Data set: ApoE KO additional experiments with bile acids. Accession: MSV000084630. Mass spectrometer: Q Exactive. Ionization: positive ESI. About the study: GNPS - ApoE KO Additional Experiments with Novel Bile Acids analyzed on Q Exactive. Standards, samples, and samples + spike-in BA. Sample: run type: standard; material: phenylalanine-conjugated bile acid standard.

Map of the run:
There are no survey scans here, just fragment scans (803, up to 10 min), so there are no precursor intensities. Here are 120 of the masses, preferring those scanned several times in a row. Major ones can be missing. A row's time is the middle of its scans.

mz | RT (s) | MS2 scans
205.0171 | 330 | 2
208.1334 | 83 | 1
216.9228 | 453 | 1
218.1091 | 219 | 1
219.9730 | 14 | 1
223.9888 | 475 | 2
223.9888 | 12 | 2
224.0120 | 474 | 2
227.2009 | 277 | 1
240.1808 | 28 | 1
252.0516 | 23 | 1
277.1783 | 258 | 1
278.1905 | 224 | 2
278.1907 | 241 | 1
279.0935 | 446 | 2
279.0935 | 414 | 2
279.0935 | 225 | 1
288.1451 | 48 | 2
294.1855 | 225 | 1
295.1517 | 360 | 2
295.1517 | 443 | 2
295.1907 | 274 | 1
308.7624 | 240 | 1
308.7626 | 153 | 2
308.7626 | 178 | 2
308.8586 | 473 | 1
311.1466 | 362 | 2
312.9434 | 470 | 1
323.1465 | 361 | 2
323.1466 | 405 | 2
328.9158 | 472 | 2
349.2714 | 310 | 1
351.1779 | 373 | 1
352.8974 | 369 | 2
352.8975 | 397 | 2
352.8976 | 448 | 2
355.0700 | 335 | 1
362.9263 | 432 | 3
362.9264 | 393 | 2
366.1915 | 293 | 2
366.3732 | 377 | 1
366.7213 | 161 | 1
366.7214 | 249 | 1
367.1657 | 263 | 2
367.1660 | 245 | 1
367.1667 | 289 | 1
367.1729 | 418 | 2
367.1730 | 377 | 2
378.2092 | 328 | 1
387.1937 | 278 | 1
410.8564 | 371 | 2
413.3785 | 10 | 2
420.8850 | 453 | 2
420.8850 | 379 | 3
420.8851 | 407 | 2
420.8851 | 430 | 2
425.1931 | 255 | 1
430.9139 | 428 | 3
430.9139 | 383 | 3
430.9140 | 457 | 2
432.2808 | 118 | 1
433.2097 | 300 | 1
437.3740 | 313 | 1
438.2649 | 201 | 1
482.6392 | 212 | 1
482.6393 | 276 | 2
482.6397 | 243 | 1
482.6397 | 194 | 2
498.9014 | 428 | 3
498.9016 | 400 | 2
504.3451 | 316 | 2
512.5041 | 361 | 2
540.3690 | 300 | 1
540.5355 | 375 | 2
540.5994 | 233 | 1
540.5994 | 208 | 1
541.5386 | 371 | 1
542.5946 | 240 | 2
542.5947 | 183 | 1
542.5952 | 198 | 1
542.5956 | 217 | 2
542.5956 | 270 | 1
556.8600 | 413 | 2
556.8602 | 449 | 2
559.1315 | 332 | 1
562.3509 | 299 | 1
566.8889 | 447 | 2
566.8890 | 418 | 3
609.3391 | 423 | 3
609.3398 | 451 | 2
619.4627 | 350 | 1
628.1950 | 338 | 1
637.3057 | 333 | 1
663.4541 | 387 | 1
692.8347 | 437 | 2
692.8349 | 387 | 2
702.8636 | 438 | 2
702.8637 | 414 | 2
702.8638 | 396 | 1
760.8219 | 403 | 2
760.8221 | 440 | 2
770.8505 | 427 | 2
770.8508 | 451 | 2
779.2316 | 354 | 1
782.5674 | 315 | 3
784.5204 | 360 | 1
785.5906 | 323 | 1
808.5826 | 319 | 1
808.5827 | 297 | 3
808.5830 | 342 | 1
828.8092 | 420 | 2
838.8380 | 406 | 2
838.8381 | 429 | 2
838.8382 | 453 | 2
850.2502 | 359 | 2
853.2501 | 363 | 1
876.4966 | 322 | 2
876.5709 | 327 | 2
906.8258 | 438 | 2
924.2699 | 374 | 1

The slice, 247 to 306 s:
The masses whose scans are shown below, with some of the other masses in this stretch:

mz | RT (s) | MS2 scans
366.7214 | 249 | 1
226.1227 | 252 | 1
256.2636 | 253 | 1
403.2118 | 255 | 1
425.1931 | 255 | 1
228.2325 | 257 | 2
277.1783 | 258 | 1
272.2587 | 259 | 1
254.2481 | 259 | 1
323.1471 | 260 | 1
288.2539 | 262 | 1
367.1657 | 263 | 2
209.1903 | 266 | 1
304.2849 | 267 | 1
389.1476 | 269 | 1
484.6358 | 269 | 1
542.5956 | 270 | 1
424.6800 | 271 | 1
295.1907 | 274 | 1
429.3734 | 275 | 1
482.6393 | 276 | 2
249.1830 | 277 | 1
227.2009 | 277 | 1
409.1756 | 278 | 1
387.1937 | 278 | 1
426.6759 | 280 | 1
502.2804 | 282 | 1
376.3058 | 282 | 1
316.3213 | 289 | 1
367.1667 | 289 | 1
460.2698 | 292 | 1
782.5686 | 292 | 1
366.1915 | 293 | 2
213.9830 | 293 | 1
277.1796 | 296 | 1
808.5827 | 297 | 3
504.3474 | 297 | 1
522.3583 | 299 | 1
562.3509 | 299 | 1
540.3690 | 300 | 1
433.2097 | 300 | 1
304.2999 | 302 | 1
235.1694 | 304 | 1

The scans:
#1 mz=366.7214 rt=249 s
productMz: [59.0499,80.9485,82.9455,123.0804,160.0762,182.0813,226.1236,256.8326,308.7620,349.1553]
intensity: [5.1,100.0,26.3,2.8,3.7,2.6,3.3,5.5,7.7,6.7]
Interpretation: Likely inorganic or metal-containing ion. Estimated probability 0.80.

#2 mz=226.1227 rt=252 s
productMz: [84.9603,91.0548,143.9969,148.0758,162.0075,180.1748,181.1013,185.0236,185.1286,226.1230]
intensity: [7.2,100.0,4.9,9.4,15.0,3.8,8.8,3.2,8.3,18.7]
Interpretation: The ion is C15H16NO+. Estimated probability 1.00.
Annotated peaks:
m/z 91.0548 C7H7+
m/z 148.0758 C9H10NO+ loss of C6H6
m/z 181.1013 C14H13+ loss of CH3NO
m/z 226.1230 C15H16NO+ (precursor)

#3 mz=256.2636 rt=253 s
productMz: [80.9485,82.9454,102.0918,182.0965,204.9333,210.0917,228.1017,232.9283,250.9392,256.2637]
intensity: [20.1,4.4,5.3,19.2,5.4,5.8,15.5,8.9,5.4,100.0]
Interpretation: Tentative composition C16H34NO+. A better scan would help confirm this.

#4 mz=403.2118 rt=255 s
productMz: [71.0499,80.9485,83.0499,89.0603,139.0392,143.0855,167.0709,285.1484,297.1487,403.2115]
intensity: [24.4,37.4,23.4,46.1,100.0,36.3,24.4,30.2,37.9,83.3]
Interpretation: Citreoviridin, C23H30O6, [M+H]+, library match (level 2). SMILES OC1(C)C(C)OC(C)(C=C(C)C=CC=CC=Cc2oc(=O)cc(OC)c2C)C1O The spectrum does not separate it from Citreoviridin 1b (COc1cc(C=CC=CC=CC(C)=CC2(C)OC(C)C(C)(O)C2O)oc(=O)c1C). Compound class: Organoheterocyclic compounds / Pyrans.
Annotated peaks:
m/z 71.0499 C4H7O+
m/z 83.0499 C5H7O+
m/z 139.0392 C7H7O3+
m/z 143.0855 C11H11+
m/z 167.0709 C9H11O3+
m/z 285.1484 C18H21O3+
m/z 297.1487 C19H21O3+
m/z 403.2115 C23H31O6+ (precursor)

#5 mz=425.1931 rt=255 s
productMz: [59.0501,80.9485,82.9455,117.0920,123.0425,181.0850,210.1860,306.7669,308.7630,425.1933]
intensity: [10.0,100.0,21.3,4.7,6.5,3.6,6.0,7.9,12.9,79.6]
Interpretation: Elutes with scan 4, and together they fit one molecule, C23H30O6, as [M+H]+ there and [M+Na]+ here. The ion is then C23H30NaO6+.

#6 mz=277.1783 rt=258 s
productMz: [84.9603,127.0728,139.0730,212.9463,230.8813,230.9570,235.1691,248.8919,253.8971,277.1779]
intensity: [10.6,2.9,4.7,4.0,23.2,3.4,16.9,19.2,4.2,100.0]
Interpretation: Mass differences fit C2H2O to 235.1691.

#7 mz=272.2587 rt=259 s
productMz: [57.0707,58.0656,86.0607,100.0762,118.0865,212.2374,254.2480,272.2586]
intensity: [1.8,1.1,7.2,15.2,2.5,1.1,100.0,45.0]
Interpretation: Likely formula C16H33NO2 ([M+H]+, ion C16H34NO2+). Estimated probability 0.81.
Annotated peaks:
m/z 86.0607 C4H8NO+
m/z 100.0762 C5H10NO+
m/z 254.2480 C16H32NO+ loss of H2O
m/z 272.2586 C16H34NO2+ (precursor)
Possible structures for C16H33NO2 [M+H]+ (probability):
CCCCCCCCCCCCN1CCOC(O)C1 (in silico): 11%
not listed: 89%

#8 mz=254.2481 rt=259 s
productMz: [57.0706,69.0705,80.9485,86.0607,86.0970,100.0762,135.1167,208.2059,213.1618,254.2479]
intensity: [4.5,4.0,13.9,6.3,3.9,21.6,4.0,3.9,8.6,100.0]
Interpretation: The ion is C16H32NO+. Estimated probability 0.94.
Annotated peaks:
m/z 57.0706 C4H9+
m/z 69.0705 C5H9+
m/z 86.0607 C4H8NO+
m/z 86.0970 C5H12N+
m/z 100.0762 C5H10NO+
m/z 135.1167 C10H15+
m/z 208.2059 C14H26N+ loss of C2H6O
m/z 254.2479 C16H32NO+ (precursor)

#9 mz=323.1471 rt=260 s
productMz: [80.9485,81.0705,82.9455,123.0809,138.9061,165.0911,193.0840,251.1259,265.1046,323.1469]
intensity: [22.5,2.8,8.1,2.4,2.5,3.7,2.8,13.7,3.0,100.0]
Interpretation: Likely formula C15H24O6 ([M+Na]+, ion C15H24NaO6+).

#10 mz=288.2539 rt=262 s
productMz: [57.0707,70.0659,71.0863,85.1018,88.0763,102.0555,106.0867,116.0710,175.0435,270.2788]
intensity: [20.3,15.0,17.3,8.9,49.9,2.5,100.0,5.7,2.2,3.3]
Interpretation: Lauryl diethanolamide, C16H33NO3, [M+H]+, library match (level 2). SMILES CCCCCCCCCCCC(=O)N(CCO)CCO Chain, branch and double-bond positions are not determined.
Annotated peaks:
m/z 57.0707 C4H9+
m/z 70.0659 C4H8N+
m/z 71.0863 C5H11+
m/z 88.0763 C4H10NO+
m/z 106.0867 C4H12NO2+

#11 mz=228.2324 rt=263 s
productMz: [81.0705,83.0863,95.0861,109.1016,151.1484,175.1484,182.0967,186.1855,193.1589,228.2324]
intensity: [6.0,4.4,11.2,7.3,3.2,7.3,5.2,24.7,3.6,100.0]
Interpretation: Likely formula C14H29NO ([M+H]+, ion C14H30NO+). Estimated probability 0.90.
Annotated peaks:
m/z 81.0705 C6H9+
m/z 83.0863 C6H11+
m/z 95.0861 C7H11+
m/z 109.1016 C8H13+
m/z 151.1484 C11H19+
m/z 186.1855 C11H24NO+ loss of C3H6
m/z 228.2324 C14H30NO+ (precursor)

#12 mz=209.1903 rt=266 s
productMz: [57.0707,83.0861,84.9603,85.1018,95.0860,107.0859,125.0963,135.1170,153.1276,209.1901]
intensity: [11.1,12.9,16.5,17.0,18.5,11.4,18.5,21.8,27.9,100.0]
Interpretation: The ion is C14H25O+. Estimated probability 1.00.
Annotated peaks:
m/z 57.0707 C4H9+
m/z 83.0861 C6H11+
m/z 85.1018 C6H13+
m/z 95.0860 C7H11+
m/z 107.0859 C8H11+
m/z 125.0963 C8H13O+ loss of C6H12
m/z 135.1170 C10H15+ loss of C4H10O
m/z 153.1276 C10H17O+ loss of C4H8
m/z 209.1901 C14H25O+ (precursor)

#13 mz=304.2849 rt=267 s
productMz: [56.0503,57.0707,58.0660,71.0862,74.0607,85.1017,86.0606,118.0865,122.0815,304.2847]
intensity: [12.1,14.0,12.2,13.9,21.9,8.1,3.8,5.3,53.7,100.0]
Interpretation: Tentatively N,N-bis(2-hydroxyethyl)tridecan-1-amine oxide, CCCCCCCCCCCCC[N+]([O-])(CCO)CCO or a related isomer (C17H37NO3, [M+H]+). Estimated probability 0.52.
Annotated peaks:
m/z 56.0503 C3H6N+
m/z 57.0707 C4H9+
m/z 58.0660 C3H8N+
m/z 71.0862 C5H11+
m/z 74.0607 C3H8NO+
m/z 85.1017 C6H13+
m/z 86.0606 C4H8NO+
m/z 118.0865 C5H12NO2+
m/z 122.0815 C4H12NO3+
m/z 304.2847 C17H38NO3+ (precursor)

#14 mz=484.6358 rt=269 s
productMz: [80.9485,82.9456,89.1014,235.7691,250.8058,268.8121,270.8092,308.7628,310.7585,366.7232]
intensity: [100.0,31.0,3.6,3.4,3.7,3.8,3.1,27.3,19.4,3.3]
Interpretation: Likely inorganic or metal-containing ion. Estimated probability 0.80.

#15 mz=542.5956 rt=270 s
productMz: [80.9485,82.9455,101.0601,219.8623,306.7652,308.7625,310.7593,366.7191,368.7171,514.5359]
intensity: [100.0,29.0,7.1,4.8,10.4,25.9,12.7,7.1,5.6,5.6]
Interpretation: Likely inorganic or metal-containing ion. Estimated probability 0.80.

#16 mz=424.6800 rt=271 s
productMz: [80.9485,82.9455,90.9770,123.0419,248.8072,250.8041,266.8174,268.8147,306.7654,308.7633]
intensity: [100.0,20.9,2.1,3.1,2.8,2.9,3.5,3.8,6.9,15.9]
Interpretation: Likely inorganic or metal-containing ion. Estimated probability 0.80.

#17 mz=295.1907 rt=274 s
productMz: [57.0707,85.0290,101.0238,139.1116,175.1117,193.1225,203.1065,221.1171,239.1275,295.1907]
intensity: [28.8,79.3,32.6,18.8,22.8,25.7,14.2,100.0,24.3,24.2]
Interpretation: Likely formula C17H26O4 ([M+H]+, ion C17H27O4+). Estimated probability 0.87.
Annotated peaks:
m/z 57.0707 C4H9+
m/z 85.0290 C4H5O2+
m/z 101.0238 C4H5O3+
m/z 139.1116 C9H15O+
m/z 175.1117 C12H15O+
m/z 193.1225 C12H17O2+
m/z 221.1171 C13H17O3+ loss of C4H10O
m/z 239.1275 C13H19O4+ loss of C4H8
m/z 295.1907 C17H27O4+ (precursor)

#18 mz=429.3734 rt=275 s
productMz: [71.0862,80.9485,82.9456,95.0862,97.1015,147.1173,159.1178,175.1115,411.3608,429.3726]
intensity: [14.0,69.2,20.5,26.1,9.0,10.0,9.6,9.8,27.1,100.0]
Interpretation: Likely formula C29H48O2 ([M+H]+, ion C29H49O2+).

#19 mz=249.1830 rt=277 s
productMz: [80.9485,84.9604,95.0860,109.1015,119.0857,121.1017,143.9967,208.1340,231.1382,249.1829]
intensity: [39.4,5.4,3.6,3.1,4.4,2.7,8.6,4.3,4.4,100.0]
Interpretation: The ion is C14H26NaO2+. This ion alone may not settle the call.

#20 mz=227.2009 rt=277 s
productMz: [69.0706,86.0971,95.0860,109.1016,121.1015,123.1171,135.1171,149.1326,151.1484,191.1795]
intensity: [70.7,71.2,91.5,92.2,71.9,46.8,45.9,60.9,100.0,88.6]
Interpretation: Mass differences fit 2 H2O to 191.1795. By mass alone: 151.1484 C11H19+, 123.1171 C9H15+, 109.1016 C8H13+, 95.0860 C7H11+, 69.0706 C5H9+.

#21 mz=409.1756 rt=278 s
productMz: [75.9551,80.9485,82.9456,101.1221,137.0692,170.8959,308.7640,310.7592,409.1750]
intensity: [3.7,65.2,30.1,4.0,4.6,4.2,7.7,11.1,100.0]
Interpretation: Tentative composition C21H26N2NaO5+. This ion alone may not settle the call. Much of the strong signal is not assigned to this ion.

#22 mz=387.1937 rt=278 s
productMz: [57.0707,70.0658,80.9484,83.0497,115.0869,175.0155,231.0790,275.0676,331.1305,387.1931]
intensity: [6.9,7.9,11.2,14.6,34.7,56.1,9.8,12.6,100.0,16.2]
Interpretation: Mass differences fit C4H8 to 331.1305. By mass alone: 115.0869 C5H11N2O+, 83.0497 C5H7O+, 70.0658 C4H8N+.

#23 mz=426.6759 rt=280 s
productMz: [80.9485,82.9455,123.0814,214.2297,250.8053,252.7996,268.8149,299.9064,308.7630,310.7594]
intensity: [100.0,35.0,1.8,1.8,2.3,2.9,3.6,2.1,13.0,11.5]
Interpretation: Likely inorganic or metal-containing ion. Estimated probability 0.80.

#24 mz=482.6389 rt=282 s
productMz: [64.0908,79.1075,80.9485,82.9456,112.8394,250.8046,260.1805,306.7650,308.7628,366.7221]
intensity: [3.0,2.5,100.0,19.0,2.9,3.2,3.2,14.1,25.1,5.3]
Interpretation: Likely inorganic or metal-containing ion. Estimated probability 0.80.

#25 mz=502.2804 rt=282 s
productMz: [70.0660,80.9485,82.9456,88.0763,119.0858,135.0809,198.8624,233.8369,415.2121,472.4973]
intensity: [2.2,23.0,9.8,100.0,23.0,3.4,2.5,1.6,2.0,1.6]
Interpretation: By mass alone: 119.0858 C9H11+, 88.0763 C4H10NO+. Ranked ion formulas (unconfirmed): C28H40NO7+ 0.60.

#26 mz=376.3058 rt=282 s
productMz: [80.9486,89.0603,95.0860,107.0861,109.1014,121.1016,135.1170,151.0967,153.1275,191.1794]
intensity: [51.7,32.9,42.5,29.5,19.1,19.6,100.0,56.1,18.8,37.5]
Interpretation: Likely formula C20H38O5 ([M+NH4]+, ion C20H42NO5+). Estimated probability 0.88.
Annotated peaks:
m/z 95.0860 C7H11+
m/z 107.0861 C8H11+
m/z 109.1014 C8H13+
m/z 121.1016 C9H13+
m/z 135.1170 C10H15+
m/z 151.0967 C6H15O4+
m/z 153.1275 C10H17O+
m/z 191.1794 C14H23+

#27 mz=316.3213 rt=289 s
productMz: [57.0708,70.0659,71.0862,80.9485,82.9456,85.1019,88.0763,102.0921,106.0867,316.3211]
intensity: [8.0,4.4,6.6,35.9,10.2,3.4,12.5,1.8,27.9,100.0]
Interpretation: The ion is C19H42NO2+. Estimated probability 0.99.
Annotated peaks:
m/z 57.0708 C4H9+
m/z 71.0862 C5H11+
m/z 85.1019 C6H13+
m/z 316.3211 C19H42NO2+ (precursor)

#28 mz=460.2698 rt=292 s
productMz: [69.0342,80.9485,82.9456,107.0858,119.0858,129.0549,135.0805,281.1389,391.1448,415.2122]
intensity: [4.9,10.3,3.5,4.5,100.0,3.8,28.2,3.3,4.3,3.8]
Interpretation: Ranked ion formulas (unconfirmed): C26H38NO6+ 0.74. Assuming C26H38NO6+: fragment formulas: 135.0805 C9H11O+, 119.0858 C9H11+, 107.0858 C8H11+, 69.0342 C4H5O+. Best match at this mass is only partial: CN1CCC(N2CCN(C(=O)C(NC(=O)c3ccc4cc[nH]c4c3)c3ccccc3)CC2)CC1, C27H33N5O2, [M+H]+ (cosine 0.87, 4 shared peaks).

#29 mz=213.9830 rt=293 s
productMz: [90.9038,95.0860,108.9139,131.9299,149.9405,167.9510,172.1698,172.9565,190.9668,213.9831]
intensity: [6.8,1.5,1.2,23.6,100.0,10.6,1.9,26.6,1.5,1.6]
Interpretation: Likely inorganic or metal-containing ion. Estimated probability 0.80.

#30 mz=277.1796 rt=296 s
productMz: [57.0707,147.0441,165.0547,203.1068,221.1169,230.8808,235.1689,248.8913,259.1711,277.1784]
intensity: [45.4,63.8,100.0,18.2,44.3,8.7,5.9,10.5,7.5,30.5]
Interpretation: Tentatively 3,5-Di-tert-butyl-4-hydroxycinnamic acid, (E)-, CC(C)(C)c1cc(C=CC(=O)O)cc(C(C)(C)C)c1O (C17H24O3, [M+H]+). Estimated probability 0.69. Class: Cinnamic acids and derivatives.
Annotated peaks:
m/z 57.0707 C4H9+
m/z 147.0441 C9H7O2+
m/z 165.0547 C9H9O3+
m/z 203.1068 C13H15O2+ loss of C4H10O
m/z 221.1169 C13H17O3+ loss of C4H8
m/z 235.1689 C15H23O2+ loss of C2H2O
m/z 277.1784 C17H25O3+ (precursor)
Possible structures for C17H24O3 [M+H]+ (probability):
3,5-Di-tert-butyl-4-hydroxycinnamic acid, (E)-, CC(C)(C)c1cc(C=CC(=O)O)cc(C(C)(C)C)c1O: 69%
6,8-ditert-butyl-2-hydroxy-2,3-dihydrochromen-4-one, CC(C)(C)c1cc2c(c(C(C)(C)C)c1)OC(O)CC2=O: 4%
not listed: 27%

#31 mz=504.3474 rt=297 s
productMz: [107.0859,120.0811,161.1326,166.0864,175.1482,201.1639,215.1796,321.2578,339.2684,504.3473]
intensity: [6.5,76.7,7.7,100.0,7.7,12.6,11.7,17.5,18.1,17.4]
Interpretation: The ion is C33H46NO3+. Estimated probability 1.00. Class: Steroids and steroid derivatives.
Annotated peaks:
m/z 107.0859 C8H11+
m/z 120.0811 C8H10N+
m/z 161.1326 C12H17+
m/z 166.0864 C9H12NO2+
m/z 175.1482 C13H19+
m/z 201.1639 C15H21+
m/z 215.1796 C16H23+
m/z 321.2578 C24H33+
m/z 339.2684 C24H35O+
m/z 504.3473 C33H46NO3+ (precursor)

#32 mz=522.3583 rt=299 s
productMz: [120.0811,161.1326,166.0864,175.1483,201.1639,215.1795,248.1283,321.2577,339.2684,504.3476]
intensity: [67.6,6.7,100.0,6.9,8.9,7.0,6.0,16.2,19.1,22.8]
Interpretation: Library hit: Phenylalanine conjugated chenodeoxycholic acid; C33H49NO5; [M+H-H2O]+; CC(CCC(=O)NC(Cc1ccccc1)C(=O)O)C1CCC2C3C(O)CC4CC(O)CCC4(C)C3CCC12C. The isomer Phe-HDCA (CC(CCC(=O)NC(Cc1ccccc1)C(=O)O)C1CCC2C3CC(O)C4CC(O)CCC4(C)C3CCC12C) fits about as well.
Annotated peaks:
m/z 120.0811 C8H10N+
m/z 161.1326 C12H17+
m/z 166.0864 C9H12NO2+
m/z 175.1483 C13H19+
m/z 201.1639 C15H21+
m/z 215.1795 C16H23+
m/z 248.1283 C14H18NO3+
m/z 321.2577 C24H33+
m/z 339.2684 C24H35O+
m/z 504.3476 C33H46NO3+ loss of H2O

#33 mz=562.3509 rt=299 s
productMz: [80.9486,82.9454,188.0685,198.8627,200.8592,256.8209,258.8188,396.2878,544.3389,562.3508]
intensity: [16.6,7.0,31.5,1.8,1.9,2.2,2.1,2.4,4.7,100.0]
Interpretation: Phe-DCA, CC(CCC(=O)NC(Cc1ccccc1)C(=O)O)C1CCC2C3CCC4CC(O)CCC4(C)C3CC(O)C12C or a close isomer (C33H49NO5, [M+Na]+). Estimated probability 0.91.
Annotated peaks:
m/z 188.0685 C9H11NNaO2+
m/z 396.2878 C24H39NNaO2+
m/z 562.3508 C33H49NNaO5+ (precursor)
Possible structures for C33H49NO5 [M+Na]+ (probability):
Phe-DCA, CC(CCC(=O)NC(Cc1ccccc1)C(=O)O)C1CCC2C3CCC4CC(O)CCC4(C)C3CC(O)C12C: 20%
Phenylalanine conjugated chenodeoxycholic acid, CC(CCC(=O)NC(Cc1ccccc1)C(=O)O)C1CCC2C3C(O)CC4CC(O)CCC4(C)C3CCC12C: 4%
not listed: 76%

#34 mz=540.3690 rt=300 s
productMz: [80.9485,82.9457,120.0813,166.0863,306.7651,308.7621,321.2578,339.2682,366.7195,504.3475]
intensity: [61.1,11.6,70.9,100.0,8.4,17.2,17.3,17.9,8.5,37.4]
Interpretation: Elutes with scan 32, and the two masses fit one molecule, C33H49NO5, as [M+H-H2O]+ there and [M+H]+ here. From this scan alone: Tentatively Phe-DCA, CC(CCC(=O)NC(Cc1ccccc1)C(=O)O)C1CCC2C3CCC4CC(O)CCC4(C)C3CC(O)C12C (C33H49NO5, [M+H]+). Estimated probability 0.67. Class: Steroids and steroid derivatives. A better scan would help confirm this.
Annotated peaks:
m/z 120.0813 C8H10N+
m/z 166.0863 C9H12NO2+
m/z 321.2578 C24H33+
m/z 339.2682 C24H35O+
m/z 504.3475 C33H46NO3+ loss of 2 H2O
Possible structures for C33H49NO5 [M+H]+ (probability):
Phe-DCA, CC(CCC(=O)NC(Cc1ccccc1)C(=O)O)C1CCC2C3CCC4CC(O)CCC4(C)C3CC(O)C12C: 67%
Phenylalanine conjugated chenodeoxycholic acid, CC(CCC(=O)NC(Cc1ccccc1)C(=O)O)C1CCC2C3C(O)CC4CC(O)CCC4(C)C3CCC12C: 4%
not listed: 29%

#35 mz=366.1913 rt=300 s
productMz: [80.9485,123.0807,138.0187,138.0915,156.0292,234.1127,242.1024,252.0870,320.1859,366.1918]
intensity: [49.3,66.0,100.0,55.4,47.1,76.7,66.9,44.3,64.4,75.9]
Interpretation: Likely formula C19H27NO6 ([M+H]+, ion C19H28NO6+). Estimated probability 0.97.
Annotated peaks:
m/z 123.0807 C8H11O+
m/z 138.0187 C6H4NO3+
m/z 138.0915 C8H12NO+
m/z 156.0292 C6H6NO4+
m/z 234.1127 C13H16NO3+
m/z 242.1024 C11H16NO5+
m/z 252.0870 C12H14NO5+
m/z 320.1859 C18H26NO4+ loss of CH2O2
m/z 366.1918 C19H28NO6+ (precursor)
Possible structures for C19H27NO6 [M+H]+ (probability):
Harzianic acid, CCCC=CC=CC(O)=C1C(=O)C(CC(O)(C(=O)O)C(C)C)N(C)C1=O: 45%
not listed: 55%

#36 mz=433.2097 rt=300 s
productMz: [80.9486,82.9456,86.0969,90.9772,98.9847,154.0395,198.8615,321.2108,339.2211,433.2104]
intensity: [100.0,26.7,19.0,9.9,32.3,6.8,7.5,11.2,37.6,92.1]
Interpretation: The ion is C24H30N2NaO4+. This ion alone may not settle the call.

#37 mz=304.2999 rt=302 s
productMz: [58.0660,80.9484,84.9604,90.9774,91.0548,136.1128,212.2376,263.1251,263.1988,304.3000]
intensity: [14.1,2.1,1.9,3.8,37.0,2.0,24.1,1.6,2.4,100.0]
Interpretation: Benzododecinium, CCCCCCCCCCCC[N+](C)(C)Cc1ccccc1 or a close isomer (C21H38N, [M]+). Estimated probability 0.95. Class: Benzene and substituted derivatives.
Annotated peaks:
m/z 58.0660 C3H8N+
m/z 91.0548 C7H7+
m/z 136.1128 C9H14N+
m/z 212.2376 C14H30N+ loss of C7H8
m/z 304.3000 C21H38N+ (precursor)

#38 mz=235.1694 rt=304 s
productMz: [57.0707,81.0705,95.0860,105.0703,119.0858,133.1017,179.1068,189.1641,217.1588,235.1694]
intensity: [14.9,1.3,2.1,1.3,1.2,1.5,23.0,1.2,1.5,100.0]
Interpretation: Likely 3,5-Ditert-butyl-4-hydroxybenzaldehyde, CC(C)(C)c1cc(C=O)cc(C(C)(C)C)c1O (C15H22O2, [M+H]+). Estimated probability 0.84.
Annotated peaks:
m/z 57.0707 C4H9+
m/z 81.0705 C6H9+
m/z 95.0860 C7H11+
m/z 105.0703 C8H9+
m/z 119.0858 C9H11+
m/z 133.1017 C10H13+
m/z 179.1068 C11H15O2+ loss of C4H8
m/z 189.1641 C14H21+ loss of CH2O2
m/z 217.1588 C15H21O+ loss of H2O
m/z 235.1694 C15H23O2+ (precursor)
Possible structures for C15H22O2 [M+H]+ (probability):
3,5-Ditert-butyl-4-hydroxybenzaldehyde, CC(C)(C)c1cc(C=O)cc(C(C)(C)C)c1O: 84%
3,5-Di-tert-butylsalicylaldehyde, CC(C)(C)c1cc(C=O)c(O)c(C(C)(C)C)c1: 6%
not listed: 10%

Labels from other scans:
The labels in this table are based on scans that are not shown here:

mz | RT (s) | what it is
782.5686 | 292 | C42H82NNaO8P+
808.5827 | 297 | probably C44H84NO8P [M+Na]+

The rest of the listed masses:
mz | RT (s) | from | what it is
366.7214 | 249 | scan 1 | probably an inorganic or metal-containing ion
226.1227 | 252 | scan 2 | C15H16NO+
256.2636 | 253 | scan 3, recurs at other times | tentatively C16H34NO+ (perhaps background, or a peak's tail)
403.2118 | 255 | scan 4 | putatively Citreoviridin or an isomer, C23H30O6 [M+H]+
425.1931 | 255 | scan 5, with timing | probably [M+Na]+ of the molecule that gives 403.2118 (putatively Citreoviridin or an isomer)
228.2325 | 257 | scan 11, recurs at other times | probably C14H29NO [M+H]+ (perhaps background, or a peak's tail)
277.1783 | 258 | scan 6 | unlabelled
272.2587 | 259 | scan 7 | probably C16H33NO2 [M+H]+
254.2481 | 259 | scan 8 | C16H32NO+
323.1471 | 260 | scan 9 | probably C15H24O6 [M+Na]+
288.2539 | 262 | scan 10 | putatively Lauryl diethanolamide or an isomer, C16H33NO3 [M+H]+, usually a lab contaminant
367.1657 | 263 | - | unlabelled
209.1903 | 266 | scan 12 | C14H25O+
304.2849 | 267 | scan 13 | tentatively N,N-bis(2-hydroxyethyl)tridecan-1-amine oxide or an isomer, C17H37NO3 [M+H]+, usually a lab contaminant
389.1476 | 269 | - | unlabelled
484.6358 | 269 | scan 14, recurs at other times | probably an inorganic or metal-containing ion (perhaps background, or a peak's tail)
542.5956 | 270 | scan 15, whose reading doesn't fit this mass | unlabelled
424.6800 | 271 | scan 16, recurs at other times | probably an inorganic or metal-containing ion (perhaps background, or a peak's tail)
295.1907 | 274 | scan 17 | probably C17H26O4 [M+H]+
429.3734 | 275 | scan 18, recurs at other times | probably C29H48O2 [M+H]+ (perhaps background, or a peak's tail)
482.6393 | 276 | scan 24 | probably an inorganic or metal-containing ion
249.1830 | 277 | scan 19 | probably C14H26NaO2+
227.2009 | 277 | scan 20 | unlabelled
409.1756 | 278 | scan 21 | tentatively C21H26N2NaO5+ (the spectrum may be mixed)
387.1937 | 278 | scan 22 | unlabelled
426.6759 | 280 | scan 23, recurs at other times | probably an inorganic or metal-containing ion (perhaps background, or a peak's tail)
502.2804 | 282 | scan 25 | unlabelled
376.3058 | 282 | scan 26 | probably C20H38O5 [M+NH4]+
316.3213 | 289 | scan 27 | C19H42NO2+
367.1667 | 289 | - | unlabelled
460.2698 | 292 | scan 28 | unlabelled
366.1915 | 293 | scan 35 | probably C19H27NO6 [M+H]+
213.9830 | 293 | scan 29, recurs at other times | probably an inorganic or metal-containing ion (perhaps background, or a peak's tail)
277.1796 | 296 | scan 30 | tentatively 3,5-Di-tert-butyl-4-hydroxycinnamic acid, (E)-, C17H24O3 [M+H]+, usually a lab contaminant
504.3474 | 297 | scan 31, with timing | probably [M+H-2H2O]+ of the molecule that gives 522.3583 (C33H49NO5)
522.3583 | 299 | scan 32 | putatively Phenylalanine conjugated chenodeoxycholic acid or an isomer, C33H49NO5 [M+H-H2O]+
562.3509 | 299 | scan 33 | Phe-DCA or an isomer, C33H49NO5 [M+Na]+
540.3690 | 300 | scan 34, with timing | probably [M+H]+ of the molecule that gives 562.3509 (Phe-DCA or an isomer)
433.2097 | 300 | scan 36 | probably C24H30N2NaO4+
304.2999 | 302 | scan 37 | Benzododecinium or an isomer, C21H38N [M]+, usually a lab contaminant
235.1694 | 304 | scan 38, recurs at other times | likely 3,5-Ditert-butyl-4-hydroxybenzaldehyde, C15H22O2 [M+H]+, usually a lab contaminant (perhaps background, or a peak's tail)

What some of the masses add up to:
- At 255 s, 2 masses probably come from one molecule, putatively Citreoviridin or an isomer (C23H30O6): 403.2118 [M+H]+ and 425.1931 [M+Na]+.
- At 299 s, 2 masses probably come from one molecule, putatively Phenylalanine conjugated chenodeoxycholic acid or an isomer (C33H49NO5): 522.3583 [M+H-H2O]+ and 504.3474 [M+H-2H2O]+.
- At 299 s, 2 masses probably come from one molecule, Phe-DCA or an isomer (C33H49NO5): 562.3509 [M+Na]+ and 540.3690 [M+H]+.